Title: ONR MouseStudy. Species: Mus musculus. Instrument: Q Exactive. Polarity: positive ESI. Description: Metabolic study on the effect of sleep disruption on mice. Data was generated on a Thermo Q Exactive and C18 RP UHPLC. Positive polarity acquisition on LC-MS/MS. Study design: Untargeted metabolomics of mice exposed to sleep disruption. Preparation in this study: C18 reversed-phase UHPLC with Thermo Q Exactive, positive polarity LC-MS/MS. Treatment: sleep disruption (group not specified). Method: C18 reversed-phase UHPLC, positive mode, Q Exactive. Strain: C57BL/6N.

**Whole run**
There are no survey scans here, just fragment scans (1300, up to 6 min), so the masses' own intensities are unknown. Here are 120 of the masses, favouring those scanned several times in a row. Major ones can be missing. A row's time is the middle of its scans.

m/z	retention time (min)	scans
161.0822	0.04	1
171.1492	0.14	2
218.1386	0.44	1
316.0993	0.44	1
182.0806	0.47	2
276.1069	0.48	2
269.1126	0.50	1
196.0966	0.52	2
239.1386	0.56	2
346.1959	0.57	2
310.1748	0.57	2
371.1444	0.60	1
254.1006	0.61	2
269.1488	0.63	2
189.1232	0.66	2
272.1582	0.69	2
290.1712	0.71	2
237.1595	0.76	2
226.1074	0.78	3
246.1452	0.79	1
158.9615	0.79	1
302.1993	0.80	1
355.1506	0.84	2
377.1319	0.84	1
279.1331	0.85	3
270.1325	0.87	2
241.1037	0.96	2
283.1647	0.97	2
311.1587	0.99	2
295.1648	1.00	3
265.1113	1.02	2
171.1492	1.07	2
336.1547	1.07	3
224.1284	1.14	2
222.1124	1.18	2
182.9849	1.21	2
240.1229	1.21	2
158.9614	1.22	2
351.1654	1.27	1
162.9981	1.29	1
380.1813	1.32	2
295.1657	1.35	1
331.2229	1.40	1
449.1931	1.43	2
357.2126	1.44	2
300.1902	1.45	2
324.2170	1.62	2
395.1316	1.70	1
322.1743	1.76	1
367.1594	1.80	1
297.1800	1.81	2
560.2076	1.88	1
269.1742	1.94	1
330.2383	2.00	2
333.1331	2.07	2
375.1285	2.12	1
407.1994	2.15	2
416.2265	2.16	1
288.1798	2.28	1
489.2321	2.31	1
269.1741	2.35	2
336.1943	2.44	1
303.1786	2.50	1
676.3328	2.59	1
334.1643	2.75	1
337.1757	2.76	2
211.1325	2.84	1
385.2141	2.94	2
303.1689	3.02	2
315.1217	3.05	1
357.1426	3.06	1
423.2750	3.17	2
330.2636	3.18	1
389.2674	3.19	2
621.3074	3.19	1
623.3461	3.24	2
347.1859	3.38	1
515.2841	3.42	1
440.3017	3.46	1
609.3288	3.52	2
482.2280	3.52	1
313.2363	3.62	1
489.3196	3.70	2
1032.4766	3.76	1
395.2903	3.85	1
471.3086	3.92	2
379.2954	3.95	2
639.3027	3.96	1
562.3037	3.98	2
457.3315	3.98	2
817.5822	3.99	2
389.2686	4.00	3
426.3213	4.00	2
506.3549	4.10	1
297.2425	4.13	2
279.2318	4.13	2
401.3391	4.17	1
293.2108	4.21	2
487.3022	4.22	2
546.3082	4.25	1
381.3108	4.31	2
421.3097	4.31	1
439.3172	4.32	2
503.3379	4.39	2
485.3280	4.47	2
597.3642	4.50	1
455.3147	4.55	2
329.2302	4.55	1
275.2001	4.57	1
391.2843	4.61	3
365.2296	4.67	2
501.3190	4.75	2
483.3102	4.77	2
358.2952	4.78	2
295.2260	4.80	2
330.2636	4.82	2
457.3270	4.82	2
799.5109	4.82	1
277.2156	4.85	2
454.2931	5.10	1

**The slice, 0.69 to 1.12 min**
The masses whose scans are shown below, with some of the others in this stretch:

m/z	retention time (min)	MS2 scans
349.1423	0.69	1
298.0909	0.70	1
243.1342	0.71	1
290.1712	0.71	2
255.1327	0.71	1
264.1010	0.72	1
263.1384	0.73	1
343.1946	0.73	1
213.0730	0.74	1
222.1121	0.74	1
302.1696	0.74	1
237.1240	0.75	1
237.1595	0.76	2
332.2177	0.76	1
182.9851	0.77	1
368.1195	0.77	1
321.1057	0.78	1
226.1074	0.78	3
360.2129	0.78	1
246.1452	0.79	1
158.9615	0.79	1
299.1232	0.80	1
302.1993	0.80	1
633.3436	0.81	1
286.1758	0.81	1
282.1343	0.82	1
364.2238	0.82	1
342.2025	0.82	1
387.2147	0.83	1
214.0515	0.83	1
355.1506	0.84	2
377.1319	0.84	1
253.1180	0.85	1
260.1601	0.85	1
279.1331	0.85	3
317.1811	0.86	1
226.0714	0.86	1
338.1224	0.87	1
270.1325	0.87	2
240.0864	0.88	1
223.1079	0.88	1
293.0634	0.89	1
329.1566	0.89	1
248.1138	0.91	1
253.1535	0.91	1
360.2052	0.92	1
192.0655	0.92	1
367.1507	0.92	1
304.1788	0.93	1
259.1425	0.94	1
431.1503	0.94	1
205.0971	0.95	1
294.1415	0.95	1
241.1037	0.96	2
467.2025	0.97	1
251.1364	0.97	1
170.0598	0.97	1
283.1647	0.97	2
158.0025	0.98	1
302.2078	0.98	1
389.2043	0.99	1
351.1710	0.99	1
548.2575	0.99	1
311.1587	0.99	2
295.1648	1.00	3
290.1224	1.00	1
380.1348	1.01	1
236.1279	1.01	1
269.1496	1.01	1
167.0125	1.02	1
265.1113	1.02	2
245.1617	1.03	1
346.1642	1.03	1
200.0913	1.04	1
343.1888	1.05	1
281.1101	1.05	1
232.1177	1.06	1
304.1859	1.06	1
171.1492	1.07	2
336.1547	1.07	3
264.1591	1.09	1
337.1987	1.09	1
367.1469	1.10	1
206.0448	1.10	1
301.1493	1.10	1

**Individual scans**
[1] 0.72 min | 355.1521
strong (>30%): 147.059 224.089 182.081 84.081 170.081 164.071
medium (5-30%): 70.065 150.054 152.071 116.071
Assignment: Tentative composition C16H23N2O7+. This scan alone may not settle the call.
Annotated peaks: m/z 70.065 C4H8N+; m/z 84.081 C5H10N+; m/z 116.071 C5H10NO2+; m/z 150.054 C8H8NO2+; m/z 152.071 C8H10NO2+; m/z 164.071 C9H10NO2+; m/z 170.081 C8H12NO3+; m/z 182.081 C9H12NO3+

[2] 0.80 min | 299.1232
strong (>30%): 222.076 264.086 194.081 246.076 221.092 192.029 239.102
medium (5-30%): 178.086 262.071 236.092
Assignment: Ion formula C13H19N2O6+; adduct and structure open. This scan alone may not settle the call.
Annotated peaks: m/z 178.086 C10H12NO2+; m/z 194.081 C10H12NO3+; m/z 221.092 C11H13N2O3+; m/z 222.076 C11H12NO4+; m/z 236.092 C12H14NO4+; m/z 239.102 C11H15N2O4+; m/z 246.076 C13H12NO4+; m/z 264.086 C13H14NO5+

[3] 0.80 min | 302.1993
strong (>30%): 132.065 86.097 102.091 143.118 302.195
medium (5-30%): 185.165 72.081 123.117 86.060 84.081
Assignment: Small ions: 123.117 C9H15+, 86.097 C5H12N+, 86.060 C4H8NO+, 84.081 C5H10N+, 72.081 C4H10N+. Possible markers: 86.097 (leucine or isoleucine immonium).

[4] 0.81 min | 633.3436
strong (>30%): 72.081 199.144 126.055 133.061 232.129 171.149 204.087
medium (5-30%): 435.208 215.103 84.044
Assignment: C27H49N6O11+; most likely C27H48N6O11 as [M+H]+. No structure assigned. Likely class: Saccharolipids.
Structure candidates for C27H48N6O11 [M+H]+, most likely first: CC(=O)NC1C(NC(=O)CC(NC(=O)C(NC(=O)C(NC(=O)C(N)C(C)C)C(C)C)C(C)C)C(=O)O)OC(CO)C(O)C1O (in silico) (19%); something else (81%)
Annotated peaks: m/z 72.081 C4H10N+; m/z 84.044 C4H6NO+; m/z 126.055 C6H8NO2+; m/z 133.061 C4H9N2O3+; m/z 171.149 C9H19N2O+; m/z 199.144 C10H19N2O2+; m/z 232.129 C9H18N3O4+; m/z 435.208 C17H31N4O9+

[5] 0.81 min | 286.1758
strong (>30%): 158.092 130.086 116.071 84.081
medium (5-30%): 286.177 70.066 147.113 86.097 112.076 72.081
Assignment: C13H24N3O4+; most likely C13H23N3O4 as [M+H]+. No structure assigned. Likely class: Carboxylic acids and derivatives.
Annotated peaks: m/z 70.066 C4H8N+; m/z 72.081 C4H10N+; m/z 84.081 C5H10N+; m/z 86.097 C5H12N+; m/z 112.076 C6H10NO+; m/z 116.071 C5H10NO2+; m/z 130.086 C6H12NO2+; m/z 147.113 C6H15N2O2+; m/z 158.092 C6H12N3O2+; m/z 286.177 precursor

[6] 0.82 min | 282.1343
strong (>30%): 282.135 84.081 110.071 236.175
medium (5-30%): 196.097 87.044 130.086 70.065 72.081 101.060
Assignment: C14H20NO5+; most likely C14H19NO5 as [M+H]+. No structure assigned. This scan alone may not settle the call.
Structure candidates for C14H19NO5 [M+H]+, most likely first: Sanfetrinem, COC1CCCC2C1=C(C(=O)O)N1C(=O)C(C(C)O)C21 (46%); COC1CCC2C(=C(C(=O)O)N3C(=O)C(C(C)O)C23)C1 (7%); something else (47%)
Annotated peaks: m/z 70.065 C4H8N+; m/z 72.081 C4H10N+; m/z 84.081 C5H10N+; m/z 87.044 C4H7O2+; m/z 101.060 C5H9O2+; m/z 130.086 C6H12NO2+; m/z 196.097 C10H14NO3+; m/z 282.135 precursor

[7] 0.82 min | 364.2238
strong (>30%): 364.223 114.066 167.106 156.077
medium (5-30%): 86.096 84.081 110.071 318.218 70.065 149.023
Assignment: Tentative composition C19H30N3O4+. This scan alone may not settle the call.
Annotated peaks: m/z 70.065 C4H8N+; m/z 84.081 C5H10N+; m/z 86.096 C5H12N+; m/z 110.071 C5H8N3+; m/z 114.066 C4H8N3O+; m/z 149.023 C8H5O3+; m/z 156.077 C6H10N3O2+; m/z 167.106 C10H15O2+; m/z 318.218 C18H28N3O2+; m/z 364.223 precursor

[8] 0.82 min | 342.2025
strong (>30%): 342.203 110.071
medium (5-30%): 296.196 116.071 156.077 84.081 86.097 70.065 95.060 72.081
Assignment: C16H28N3O5+; most likely C16H27N3O5 as [M+H]+. No structure assigned. Likely class: Carboxylic acids and derivatives. This scan alone may not settle the call.
Structure candidates for C16H27N3O5 [M+H]+, most likely first: CCC(C)C(NC(=O)C1CC(O)CN1C(=O)C1CCCN1)C(=O)O (in silico) (7%); CC(C)CC(NC(=O)C1CC(O)CN1C(=O)C1CCCN1)C(=O)O (in silico) (4%); something else (89%)
Annotated peaks: m/z 70.065 C4H8N+; m/z 72.081 C4H10N+; m/z 84.081 C5H10N+; m/z 86.097 C5H12N+; m/z 95.060 C5H7N2+; m/z 110.071 C5H8N3+; m/z 116.071 C5H10NO2+; m/z 156.077 C6H10N3O2+; m/z 296.196 C15H26N3O3+; m/z 342.203 precursor

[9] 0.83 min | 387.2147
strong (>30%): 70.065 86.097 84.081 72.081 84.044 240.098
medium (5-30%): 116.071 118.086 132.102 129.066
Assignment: Small ions: 129.066 C5H9N2O2+, 118.086 C5H12NO2+, 116.071 C5H10NO2+, 86.097 C5H12N+, 84.081 C5H10N+, 84.044 C4H6NO+, 72.081 C4H10N+, 70.065 C4H8N+. Possible markers: 86.097 (leucine or isoleucine immonium), 84.081 (lysine or pipecolate immonium), 84.044 (glutamate or glutamine fragment).

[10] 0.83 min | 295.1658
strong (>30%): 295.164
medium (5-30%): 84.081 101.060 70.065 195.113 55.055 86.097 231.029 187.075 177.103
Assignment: C15H23N2O4+; most likely C15H22N2O4 as [M+H]+. No structure assigned. This scan alone may not settle the call.
Annotated peaks: m/z 55.055 C4H7+; m/z 70.065 C4H8N+; m/z 84.081 C5H10N+; m/z 86.097 C5H12N+; m/z 101.060 C5H9O2+; m/z 177.103 C10H13N2O+; m/z 187.075 C12H11O2+; m/z 195.113 C10H15N2O2+; m/z 295.164 precursor

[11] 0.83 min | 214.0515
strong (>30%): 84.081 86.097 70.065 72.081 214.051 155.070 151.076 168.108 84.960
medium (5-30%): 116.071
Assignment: Small ions: 116.071 C5H10NO2+, 84.081 C5H10N+, 72.081 C4H10N+. Possible markers: 84.081 (lysine or pipecolate immonium).

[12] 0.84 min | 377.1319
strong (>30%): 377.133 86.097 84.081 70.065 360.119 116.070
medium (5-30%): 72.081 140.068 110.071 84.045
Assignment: Tentative composition C16H22N2NaO7+. This ion alone may not settle the call.
Annotated peaks: m/z 70.065 C4H8N+; m/z 72.081 C4H10N+; m/z 84.045 C4H6NO+; m/z 84.081 C5H10N+; m/z 86.097 C5H12N+; m/z 116.070 C5H10NO2+; m/z 140.068 C5H11NNaO2+; m/z 377.133 precursor

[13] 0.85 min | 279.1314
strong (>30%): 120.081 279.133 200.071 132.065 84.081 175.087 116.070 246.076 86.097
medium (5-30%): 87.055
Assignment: C14H19N2O4+; most likely C14H18N2O4 as [M+H]+. No structure assigned. Likely class: Carboxylic acids and derivatives.
Structure candidates for C14H18N2O4 [M+H]+, most likely first: NC(Cc1ccccc1)C(=O)N1CC(O)CC1C(=O)O (39%); something else (61%)
Annotated peaks: m/z 84.081 C5H10N+; m/z 86.097 C5H12N+; m/z 87.055 C3H7N2O+; m/z 116.070 C5H10NO2+; m/z 120.081 C8H10N+; m/z 132.065 C5H10NO3+; m/z 175.087 C10H11N2O+; m/z 200.071 C12H10NO2+; m/z 279.133 precursor

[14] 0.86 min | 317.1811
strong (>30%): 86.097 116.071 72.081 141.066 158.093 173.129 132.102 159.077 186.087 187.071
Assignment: C13H25N4O5+; most likely C13H24N4O5 as [M+H]+. No structure assigned.
Structure candidates for C13H24N4O5 [M+H]+, most likely first: Gln-Gly-Leu, CC(C)CC(NC(=O)CNC(=O)C(N)CCC(N)=O)C(=O)O (5%); Gln-Gly-Ile, CCC(C)C(NC(=O)CNC(=O)C(N)CCC(N)=O)C(=O)O (5%); something else (90%)
Annotated peaks: m/z 72.081 C4H10N+; m/z 86.097 C5H12N+; m/z 116.071 C5H10NO2+; m/z 132.102 C6H14NO2+; m/z 141.066 C6H9N2O2+; m/z 158.093 C6H12N3O2+; m/z 159.077 C6H11N2O3+; m/z 173.129 C8H17N2O2+; m/z 186.087 C7H12N3O3+; m/z 187.071 C7H11N2O4+

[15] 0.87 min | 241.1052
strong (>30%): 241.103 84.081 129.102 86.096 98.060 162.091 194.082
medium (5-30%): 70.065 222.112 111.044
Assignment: Small ions: 86.096 C5H12N+, 84.081 C5H10N+, 70.065 C4H8N+. Possible markers: 86.096 (leucine or isoleucine immonium), 84.081 (lysine or pipecolate immonium), 70.065 (proline immonium).

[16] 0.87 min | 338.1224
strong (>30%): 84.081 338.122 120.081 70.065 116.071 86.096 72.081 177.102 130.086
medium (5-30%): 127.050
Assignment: Tentative composition C16H20NO7+. This spectrum alone may not be enough to confirm it.
Structure candidates for C16H19NO7 [M+H]+, most likely first: 1-DL-(Indole-3-acetyl)-myo-inositol, O=C(Cc1c[nH]c2ccccc12)OC1C(O)C(O)C(O)C(O)C1O (15%); Iaa-glucose, O=C(Cc1c[nH]c2ccccc12)OC1OC(CO)C(O)C(O)C1O (6%); something else (79%)
Annotated peaks: m/z 70.065 C4H8N+; m/z 72.081 C4H10N+; m/z 84.081 C5H10N+; m/z 86.096 C5H12N+; m/z 116.071 C5H10NO2+; m/z 120.081 C8H10N+; m/z 130.086 C6H12NO2+; m/z 338.122 precursor

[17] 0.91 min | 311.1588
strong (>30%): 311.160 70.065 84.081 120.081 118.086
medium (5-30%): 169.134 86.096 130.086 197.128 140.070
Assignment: Tentative composition C15H23N2O5+.
Annotated peaks: m/z 70.065 C4H8N+; m/z 84.081 C5H10N+; m/z 86.096 C5H12N+; m/z 118.086 C5H12NO2+; m/z 120.081 C8H10N+; m/z 130.086 C6H12NO2+; m/z 140.070 C7H10NO2+; m/z 169.134 C9H17N2O+; m/z 197.128 C10H17N2O2+; m/z 311.160 precursor

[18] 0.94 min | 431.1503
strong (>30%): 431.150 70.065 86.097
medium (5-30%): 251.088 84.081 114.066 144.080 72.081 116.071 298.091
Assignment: Precursor loses C6H12O6 to 251.088. Small ions: 144.080 C10H10N+, 116.071 C5H10NO2+, 86.097 C5H12N+, 84.081 C5H10N+, 72.081 C4H10N+, 70.065 C4H8N+. Possible markers: 86.097 (leucine or isoleucine immonium), 84.081 (lysine or pipecolate immonium), 70.065 (proline immonium).

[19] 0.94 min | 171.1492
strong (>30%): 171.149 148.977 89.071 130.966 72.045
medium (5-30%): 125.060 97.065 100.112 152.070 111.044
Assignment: C9H19N2O+; most likely C9H18N2O as [M+H]+. No structure assigned. Much of the strong signal is not assigned to this ion.

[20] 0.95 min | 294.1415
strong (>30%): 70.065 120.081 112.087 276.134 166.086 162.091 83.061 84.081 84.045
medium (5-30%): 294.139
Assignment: C12H21N3NaO4+; most likely C12H21N3O4 as [M+Na]+. No structure assigned. This ion alone may not settle the call.
Annotated peaks: m/z 70.065 C4H8N+; m/z 83.061 C4H7N2+; m/z 84.045 C4H6NO+; m/z 84.081 C5H10N+; m/z 112.087 C5H10N3+; m/z 120.081 C8H10N+; m/z 162.091 C10H12NO+; m/z 166.086 C9H12NO2+; m/z 294.139 precursor

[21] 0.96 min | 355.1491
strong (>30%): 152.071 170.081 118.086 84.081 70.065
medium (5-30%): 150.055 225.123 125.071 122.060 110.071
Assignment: C16H23N2O7+; most likely C16H22N2O7 as [M+H]+. No structure assigned.
Annotated peaks: m/z 70.065 C4H8N+; m/z 84.081 C5H10N+; m/z 118.086 C5H12NO2+; m/z 122.060 C7H8NO+; m/z 125.071 C6H9N2O+; m/z 150.055 C8H8NO2+; m/z 152.071 C8H10NO2+; m/z 170.081 C8H12NO3+; m/z 225.123 C11H17N2O3+

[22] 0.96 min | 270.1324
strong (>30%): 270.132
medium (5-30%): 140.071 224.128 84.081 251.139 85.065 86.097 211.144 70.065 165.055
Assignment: Tentative composition C11H21NNaO5+. This ion alone may not settle the call.
Annotated peaks: m/z 70.065 C4H8N+; m/z 84.081 C5H10N+; m/z 85.065 C5H9O+; m/z 86.097 C5H12N+; m/z 140.071 C7H10NO2+; m/z 165.055 C9H9O3+; m/z 270.132 precursor

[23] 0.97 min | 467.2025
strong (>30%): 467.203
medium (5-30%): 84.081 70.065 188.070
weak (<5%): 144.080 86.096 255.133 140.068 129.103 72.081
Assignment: Ranked ion formulas (unconfirmed): C22H31N2O9+, score 0.21. Small ions: 144.080 C10H10N+, 129.103 C6H13N2O+, 86.096 C5H12N+, 84.081 C5H10N+, 72.081 C4H10N+, 70.065 C4H8N+. Possible markers: 86.096 (leucine or isoleucine immonium), 84.081 (lysine or pipecolate immonium), 70.065 (proline immonium).

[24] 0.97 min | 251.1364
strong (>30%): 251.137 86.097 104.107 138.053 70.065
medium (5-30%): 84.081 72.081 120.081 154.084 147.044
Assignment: C11H20N2NaO3+; most likely C11H20N2O3 as [M+Na]+. No structure assigned. Likely class: Carboxylic acids and derivatives. This scan alone may not settle the call.
Annotated peaks: m/z 70.065 C4H8N+; m/z 72.081 C4H10N+; m/z 84.081 C5H10N+; m/z 86.097 C5H12N+; m/z 104.107 C5H14NO+; m/z 120.081 C8H10N+; m/z 138.053 C5H9NNaO2+; m/z 154.084 C6H13NNaO2+; m/z 251.137 precursor

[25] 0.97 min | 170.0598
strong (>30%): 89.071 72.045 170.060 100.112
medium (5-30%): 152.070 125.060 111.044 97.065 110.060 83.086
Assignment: Ion formula C11H8NO+; adduct and structure open. This ion alone may not settle the call. Much of the strong signal is not assigned to this ion.

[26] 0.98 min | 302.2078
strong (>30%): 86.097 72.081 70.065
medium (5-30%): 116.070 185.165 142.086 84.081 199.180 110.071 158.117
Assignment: C14H28N3O4+; most likely C14H27N3O4 as [M+H]+. No structure assigned.
Annotated peaks: m/z 70.065 C4H8N+; m/z 72.081 C4H10N+; m/z 84.081 C5H10N+; m/z 86.097 C5H12N+; m/z 110.071 C5H8N3+; m/z 116.070 C5H10NO2+; m/z 142.086 C7H12NO2+; m/z 158.117 C8H16NO2+; m/z 185.165 C10H21N2O+; m/z 199.180 C11H23N2O+

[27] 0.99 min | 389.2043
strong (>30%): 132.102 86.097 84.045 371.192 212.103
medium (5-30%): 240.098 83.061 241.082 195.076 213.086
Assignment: C16H29N4O7+; most likely C16H28N4O7 as [M+H]+. No structure assigned. This scan alone may not settle the call.
Annotated peaks: m/z 83.061 C4H7N2+; m/z 84.045 C4H6NO+; m/z 86.097 C5H12N+; m/z 132.102 C6H14NO2+; m/z 195.076 C9H11N2O3+; m/z 212.103 C9H14N3O3+; m/z 213.086 C9H13N2O4+; m/z 240.098 C10H14N3O4+; m/z 241.082 C10H13N2O5+; m/z 371.192 C16H27N4O6+

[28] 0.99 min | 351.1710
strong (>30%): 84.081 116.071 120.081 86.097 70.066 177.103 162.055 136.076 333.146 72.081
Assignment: Ranked ion formulas (unconfirmed): C18H24FN2O4+, score 0.09. Small ions: 120.081 C8H10N+, 116.071 C5H10NO2+, 86.097 C5H12N+, 84.081 C5H10N+, 72.081 C4H10N+, 70.066 C4H8N+. Possible markers: 120.081 (phenylalanine immonium), 86.097 (leucine or isoleucine immonium), 84.081 (lysine or pipecolate immonium).

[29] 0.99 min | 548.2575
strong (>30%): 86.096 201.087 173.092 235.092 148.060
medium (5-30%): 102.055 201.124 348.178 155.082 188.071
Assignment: C22H38N5O11+; most likely C22H37N5O11 as [M+H]+. No structure assigned. Likely class: Polypeptides.
Annotated peaks: m/z 86.096 C5H12N+; m/z 102.055 C4H8NO2+; m/z 148.060 C5H10NO4+; m/z 155.082 C7H11N2O2+; m/z 173.092 C7H13N2O3+; m/z 188.071 C11H10NO2+; m/z 201.087 C8H13N2O4+; m/z 201.124 C9H17N2O3+; m/z 235.092 C8H15N2O6+

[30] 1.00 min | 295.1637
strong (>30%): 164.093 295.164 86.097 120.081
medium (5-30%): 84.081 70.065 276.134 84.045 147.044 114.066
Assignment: Ion formula C15H23N2O4+; adduct and structure open. Likely class: Carboxylic acids and derivatives. This scan alone may not settle the call.
Annotated peaks: m/z 70.065 C4H8N+; m/z 84.045 C4H6NO+; m/z 84.081 C5H10N+; m/z 86.097 C5H12N+; m/z 120.081 C8H10N+; m/z 147.044 C9H7O2+; m/z 295.164 precursor

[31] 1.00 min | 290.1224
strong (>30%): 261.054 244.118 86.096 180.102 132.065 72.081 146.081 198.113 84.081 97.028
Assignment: C12H20NO7+; most likely C12H19NO7 as [M+H]+. No structure assigned. This scan alone may not settle the call.
Annotated peaks: m/z 72.081 C4H10N+; m/z 84.081 C5H10N+; m/z 86.096 C5H12N+; m/z 97.028 C5H5O2+; m/z 132.065 C5H10NO3+; m/z 146.081 C6H12NO3+; m/z 180.102 C10H14NO2+; m/z 198.113 C10H16NO3+; m/z 244.118 C11H18NO5+

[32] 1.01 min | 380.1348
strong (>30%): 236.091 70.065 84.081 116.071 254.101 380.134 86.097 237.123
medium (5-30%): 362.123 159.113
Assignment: Tentative composition C18H22NO8+. This scan alone may not settle the call.
Annotated peaks: m/z 70.065 C4H8N+; m/z 84.081 C5H10N+; m/z 86.097 C5H12N+; m/z 116.071 C5H10NO2+; m/z 236.091 C12H14NO4+; m/z 254.101 C12H16NO5+; m/z 362.123 C18H20NO7+; m/z 380.134 precursor

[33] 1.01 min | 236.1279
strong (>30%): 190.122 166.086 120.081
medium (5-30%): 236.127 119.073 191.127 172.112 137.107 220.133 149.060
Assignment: C13H18NO3+; most likely C13H17NO3 as [M+H]+. No structure assigned. Likely class: Carboxylic acids and derivatives.
Structure candidates for C13H17NO3 [M+H]+, most likely first: 2-(2-methylpropanoylamino)-3-phenylpropanoic acid, CC(C)C(=O)NC(Cc1ccccc1)C(=O)O (8%); CC(=O)C(C)NC(Cc1ccccc1)C(=O)O (in silico) (6%); Phe-C4:0, CCCC(=O)NC(Cc1ccccc1)C(=O)O (5%); something else (81%)
Annotated peaks: m/z 119.073 C8H9N+•; m/z 120.081 C8H10N+; m/z 149.060 C9H9O2+; m/z 166.086 C9H12NO2+; m/z 172.112 C12H14N+; m/z 190.122 C12H16NO+; m/z 236.127 precursor

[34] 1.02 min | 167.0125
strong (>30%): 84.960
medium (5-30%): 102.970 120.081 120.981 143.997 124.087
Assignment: Likely calcium adduct ion: CaC5H7N2O2+.

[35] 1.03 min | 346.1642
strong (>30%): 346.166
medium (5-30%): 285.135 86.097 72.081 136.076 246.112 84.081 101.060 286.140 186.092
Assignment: Small ions: 86.097 C5H12N+, 84.081 C5H10N+, 72.081 C4H10N+. Possible markers: 86.097 (leucine or isoleucine immonium), 84.081 (lysine or pipecolate immonium).

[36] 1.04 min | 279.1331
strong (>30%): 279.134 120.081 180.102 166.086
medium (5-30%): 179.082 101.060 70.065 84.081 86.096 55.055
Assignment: Tentative composition C14H19N2O4+. Likely class: Carboxylic acids and derivatives. This scan alone may not settle the call.
Annotated peaks: m/z 55.055 C4H7+; m/z 70.065 C4H8N+; m/z 84.081 C5H10N+; m/z 86.096 C5H12N+; m/z 101.060 C5H9O2+; m/z 120.081 C8H10N+; m/z 166.086 C9H12NO2+; m/z 179.082 C9H11N2O2+; m/z 180.102 C10H14NO2+; m/z 279.134 precursor

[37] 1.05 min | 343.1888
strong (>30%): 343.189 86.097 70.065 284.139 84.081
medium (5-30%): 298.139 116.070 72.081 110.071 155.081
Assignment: C17H23N6O2+; most likely C17H22N6O2 as [M+H]+. No structure assigned. This scan alone may not settle the call.
Structure candidates for C17H22N6O2 [M+H]+, most likely first: NC(N)=NCCCC1NC(=O)C(Cc2c[nH]c3ccccc23)NC1=O (40%); something else (60%)
Annotated peaks: m/z 70.065 C4H8N+; m/z 72.081 C4H10N+; m/z 84.081 C5H10N+; m/z 86.097 C5H12N+; m/z 110.071 C5H8N3+; m/z 116.070 C5H10NO2+; m/z 155.081 C7H11N2O2+; m/z 284.139 C16H18N3O2+; m/z 343.189 precursor

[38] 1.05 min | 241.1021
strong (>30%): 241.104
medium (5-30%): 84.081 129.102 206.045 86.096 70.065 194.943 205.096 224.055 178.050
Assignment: Small ions: 86.096 C5H12N+, 84.081 C5H10N+, 70.065 C4H8N+. Possible markers: 86.096 (leucine or isoleucine immonium), 84.081 (lysine or pipecolate immonium), 70.065 (proline immonium).

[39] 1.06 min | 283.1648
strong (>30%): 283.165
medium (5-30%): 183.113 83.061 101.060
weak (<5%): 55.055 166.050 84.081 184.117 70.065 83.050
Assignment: Tentative composition C14H23N2O4+.
Structure candidates for C14H23N2O4 [M]+, most likely first: Cc1n(CCCCC(=O)O)cc[n+]1CCCCC(=O)O (in silico) (16%); something else (84%)
Annotated peaks: m/z 55.055 C4H7+; m/z 70.065 C4H8N+; m/z 83.050 C5H7O+; m/z 83.061 C4H7N2+; m/z 84.081 C5H10N+; m/z 101.060 C5H9O2+; m/z 166.050 C8H8NO3+; m/z 183.113 C9H15N2O2+; m/z 283.165 precursor

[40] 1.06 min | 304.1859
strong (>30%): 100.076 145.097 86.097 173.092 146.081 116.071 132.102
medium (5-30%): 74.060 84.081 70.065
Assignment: C13H26N3O5+; most likely C13H25N3O5 as [M+H]+. No structure assigned.
Annotated peaks: m/z 70.065 C4H8N+; m/z 74.060 C3H8NO+; m/z 84.081 C5H10N+; m/z 86.097 C5H12N+; m/z 100.076 C5H10NO+; m/z 116.071 C5H10NO2+; m/z 132.102 C6H14NO2+; m/z 145.097 C6H13N2O2+; m/z 146.081 C6H12NO3+; m/z 173.092 C7H13N2O3+

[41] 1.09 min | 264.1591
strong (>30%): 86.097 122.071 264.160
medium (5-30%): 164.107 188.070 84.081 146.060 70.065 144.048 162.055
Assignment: Ion formula C15H22NO3+; adduct and structure open.
Annotated peaks: m/z 70.065 C4H8N+; m/z 84.081 C5H10N+; m/z 86.097 C5H12N+; m/z 146.060 C9H8NO+; m/z 162.055 C9H8NO2+; m/z 164.107 C10H14NO+; m/z 264.160 precursor

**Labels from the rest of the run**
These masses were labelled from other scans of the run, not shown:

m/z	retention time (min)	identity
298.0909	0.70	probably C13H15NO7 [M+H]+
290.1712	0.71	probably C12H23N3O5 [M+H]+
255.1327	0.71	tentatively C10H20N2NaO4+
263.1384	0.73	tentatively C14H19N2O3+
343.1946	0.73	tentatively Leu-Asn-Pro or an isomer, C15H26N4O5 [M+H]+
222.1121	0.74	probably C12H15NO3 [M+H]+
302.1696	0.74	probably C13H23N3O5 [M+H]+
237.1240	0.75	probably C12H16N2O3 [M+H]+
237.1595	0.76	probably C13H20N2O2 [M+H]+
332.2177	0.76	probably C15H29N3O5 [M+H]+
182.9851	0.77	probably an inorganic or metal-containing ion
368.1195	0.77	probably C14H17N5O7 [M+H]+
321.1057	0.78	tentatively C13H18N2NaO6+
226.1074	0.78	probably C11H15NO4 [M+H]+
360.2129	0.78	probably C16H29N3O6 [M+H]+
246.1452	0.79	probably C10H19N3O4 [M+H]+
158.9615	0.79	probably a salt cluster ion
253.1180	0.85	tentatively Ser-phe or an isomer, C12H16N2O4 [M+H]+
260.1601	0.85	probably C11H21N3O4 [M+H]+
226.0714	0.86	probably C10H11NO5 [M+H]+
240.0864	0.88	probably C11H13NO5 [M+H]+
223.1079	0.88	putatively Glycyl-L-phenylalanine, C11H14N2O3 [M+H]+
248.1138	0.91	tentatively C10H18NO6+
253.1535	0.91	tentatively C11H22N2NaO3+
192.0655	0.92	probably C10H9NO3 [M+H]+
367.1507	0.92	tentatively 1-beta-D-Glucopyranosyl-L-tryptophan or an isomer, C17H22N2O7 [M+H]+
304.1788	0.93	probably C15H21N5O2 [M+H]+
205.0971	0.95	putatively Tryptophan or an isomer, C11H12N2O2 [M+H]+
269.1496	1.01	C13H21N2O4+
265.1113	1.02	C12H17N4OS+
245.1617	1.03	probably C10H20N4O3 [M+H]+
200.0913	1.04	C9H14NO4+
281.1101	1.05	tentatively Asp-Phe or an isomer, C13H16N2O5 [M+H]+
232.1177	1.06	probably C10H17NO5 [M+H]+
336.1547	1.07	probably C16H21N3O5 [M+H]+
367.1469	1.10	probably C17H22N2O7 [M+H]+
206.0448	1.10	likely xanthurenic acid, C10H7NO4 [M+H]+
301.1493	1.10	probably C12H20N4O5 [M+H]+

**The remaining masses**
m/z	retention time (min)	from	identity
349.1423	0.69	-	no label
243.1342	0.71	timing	probably [M+NH4]+ of the molecule that gives 226.1074 (C11H15NO4)
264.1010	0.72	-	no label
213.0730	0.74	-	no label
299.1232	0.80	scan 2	probably C13H19N2O6+
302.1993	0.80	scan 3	no label
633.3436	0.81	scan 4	probably C27H48N6O11 [M+H]+
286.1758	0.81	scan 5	probably C13H23N3O4 [M+H]+
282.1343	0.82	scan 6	probably C14H19NO5 [M+H]+
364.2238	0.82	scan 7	tentatively C19H30N3O4+
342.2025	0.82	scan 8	probably C16H27N3O5 [M+H]+
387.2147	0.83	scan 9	no label
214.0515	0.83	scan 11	no label
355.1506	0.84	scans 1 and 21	probably C16H22N2O7 [M+H]+
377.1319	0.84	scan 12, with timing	probably [M+Na]+ of the molecule that gives 355.1506 (C16H22N2O7)
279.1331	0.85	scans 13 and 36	probably C14H18N2O4 [M+H]+
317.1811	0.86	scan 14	probably C13H24N4O5 [M+H]+
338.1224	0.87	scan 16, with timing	probably [M+H-NH3]+ of the molecule that gives 355.1506 (C16H22N2O7)
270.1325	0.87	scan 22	tentatively C11H21NNaO5+
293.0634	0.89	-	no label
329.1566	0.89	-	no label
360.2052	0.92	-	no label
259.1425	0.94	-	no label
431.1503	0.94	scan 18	no label
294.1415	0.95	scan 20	probably C12H21N3O4 [M+Na]+
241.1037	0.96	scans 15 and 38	no label
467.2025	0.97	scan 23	no label
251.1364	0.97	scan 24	probably C11H20N2O3 [M+Na]+
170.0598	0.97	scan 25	probably C11H8NO+ (the spectrum may be mixed)
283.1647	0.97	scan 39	tentatively C14H23N2O4+
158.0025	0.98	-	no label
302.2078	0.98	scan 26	probably C14H27N3O4 [M+H]+
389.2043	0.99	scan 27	probably C16H28N4O7 [M+H]+
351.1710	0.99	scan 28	no label
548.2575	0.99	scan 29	probably C22H37N5O11 [M+H]+
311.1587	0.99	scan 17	tentatively C15H23N2O5+
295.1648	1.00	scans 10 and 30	probably C15H22N2O4 [M+H]+
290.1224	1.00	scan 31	probably C12H19NO7 [M+H]+
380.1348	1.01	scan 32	tentatively C18H22NO8+
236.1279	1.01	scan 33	probably C13H17NO3 [M+H]+
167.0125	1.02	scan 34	probably a calcium adduct ion
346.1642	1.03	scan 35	no label
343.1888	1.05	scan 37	probably C17H22N6O2 [M+H]+
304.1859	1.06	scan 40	probably C13H25N3O5 [M+H]+
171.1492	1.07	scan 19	probably C9H18N2O [M+H]+ (the spectrum may be mixed)
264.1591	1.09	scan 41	C15H22NO3+
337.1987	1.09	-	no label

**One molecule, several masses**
- At 0.78 min, 2 masses probably come from one molecule, C11H15NO4: 226.1074 [M+H]+ and 243.1342 [M+NH4]+.
- At 0.84 min, 3 masses probably come from one molecule, C16H22N2O7: 355.1506 [M+H]+, 377.1319 [M+Na]+ and 338.1224 [M+H-NH3]+.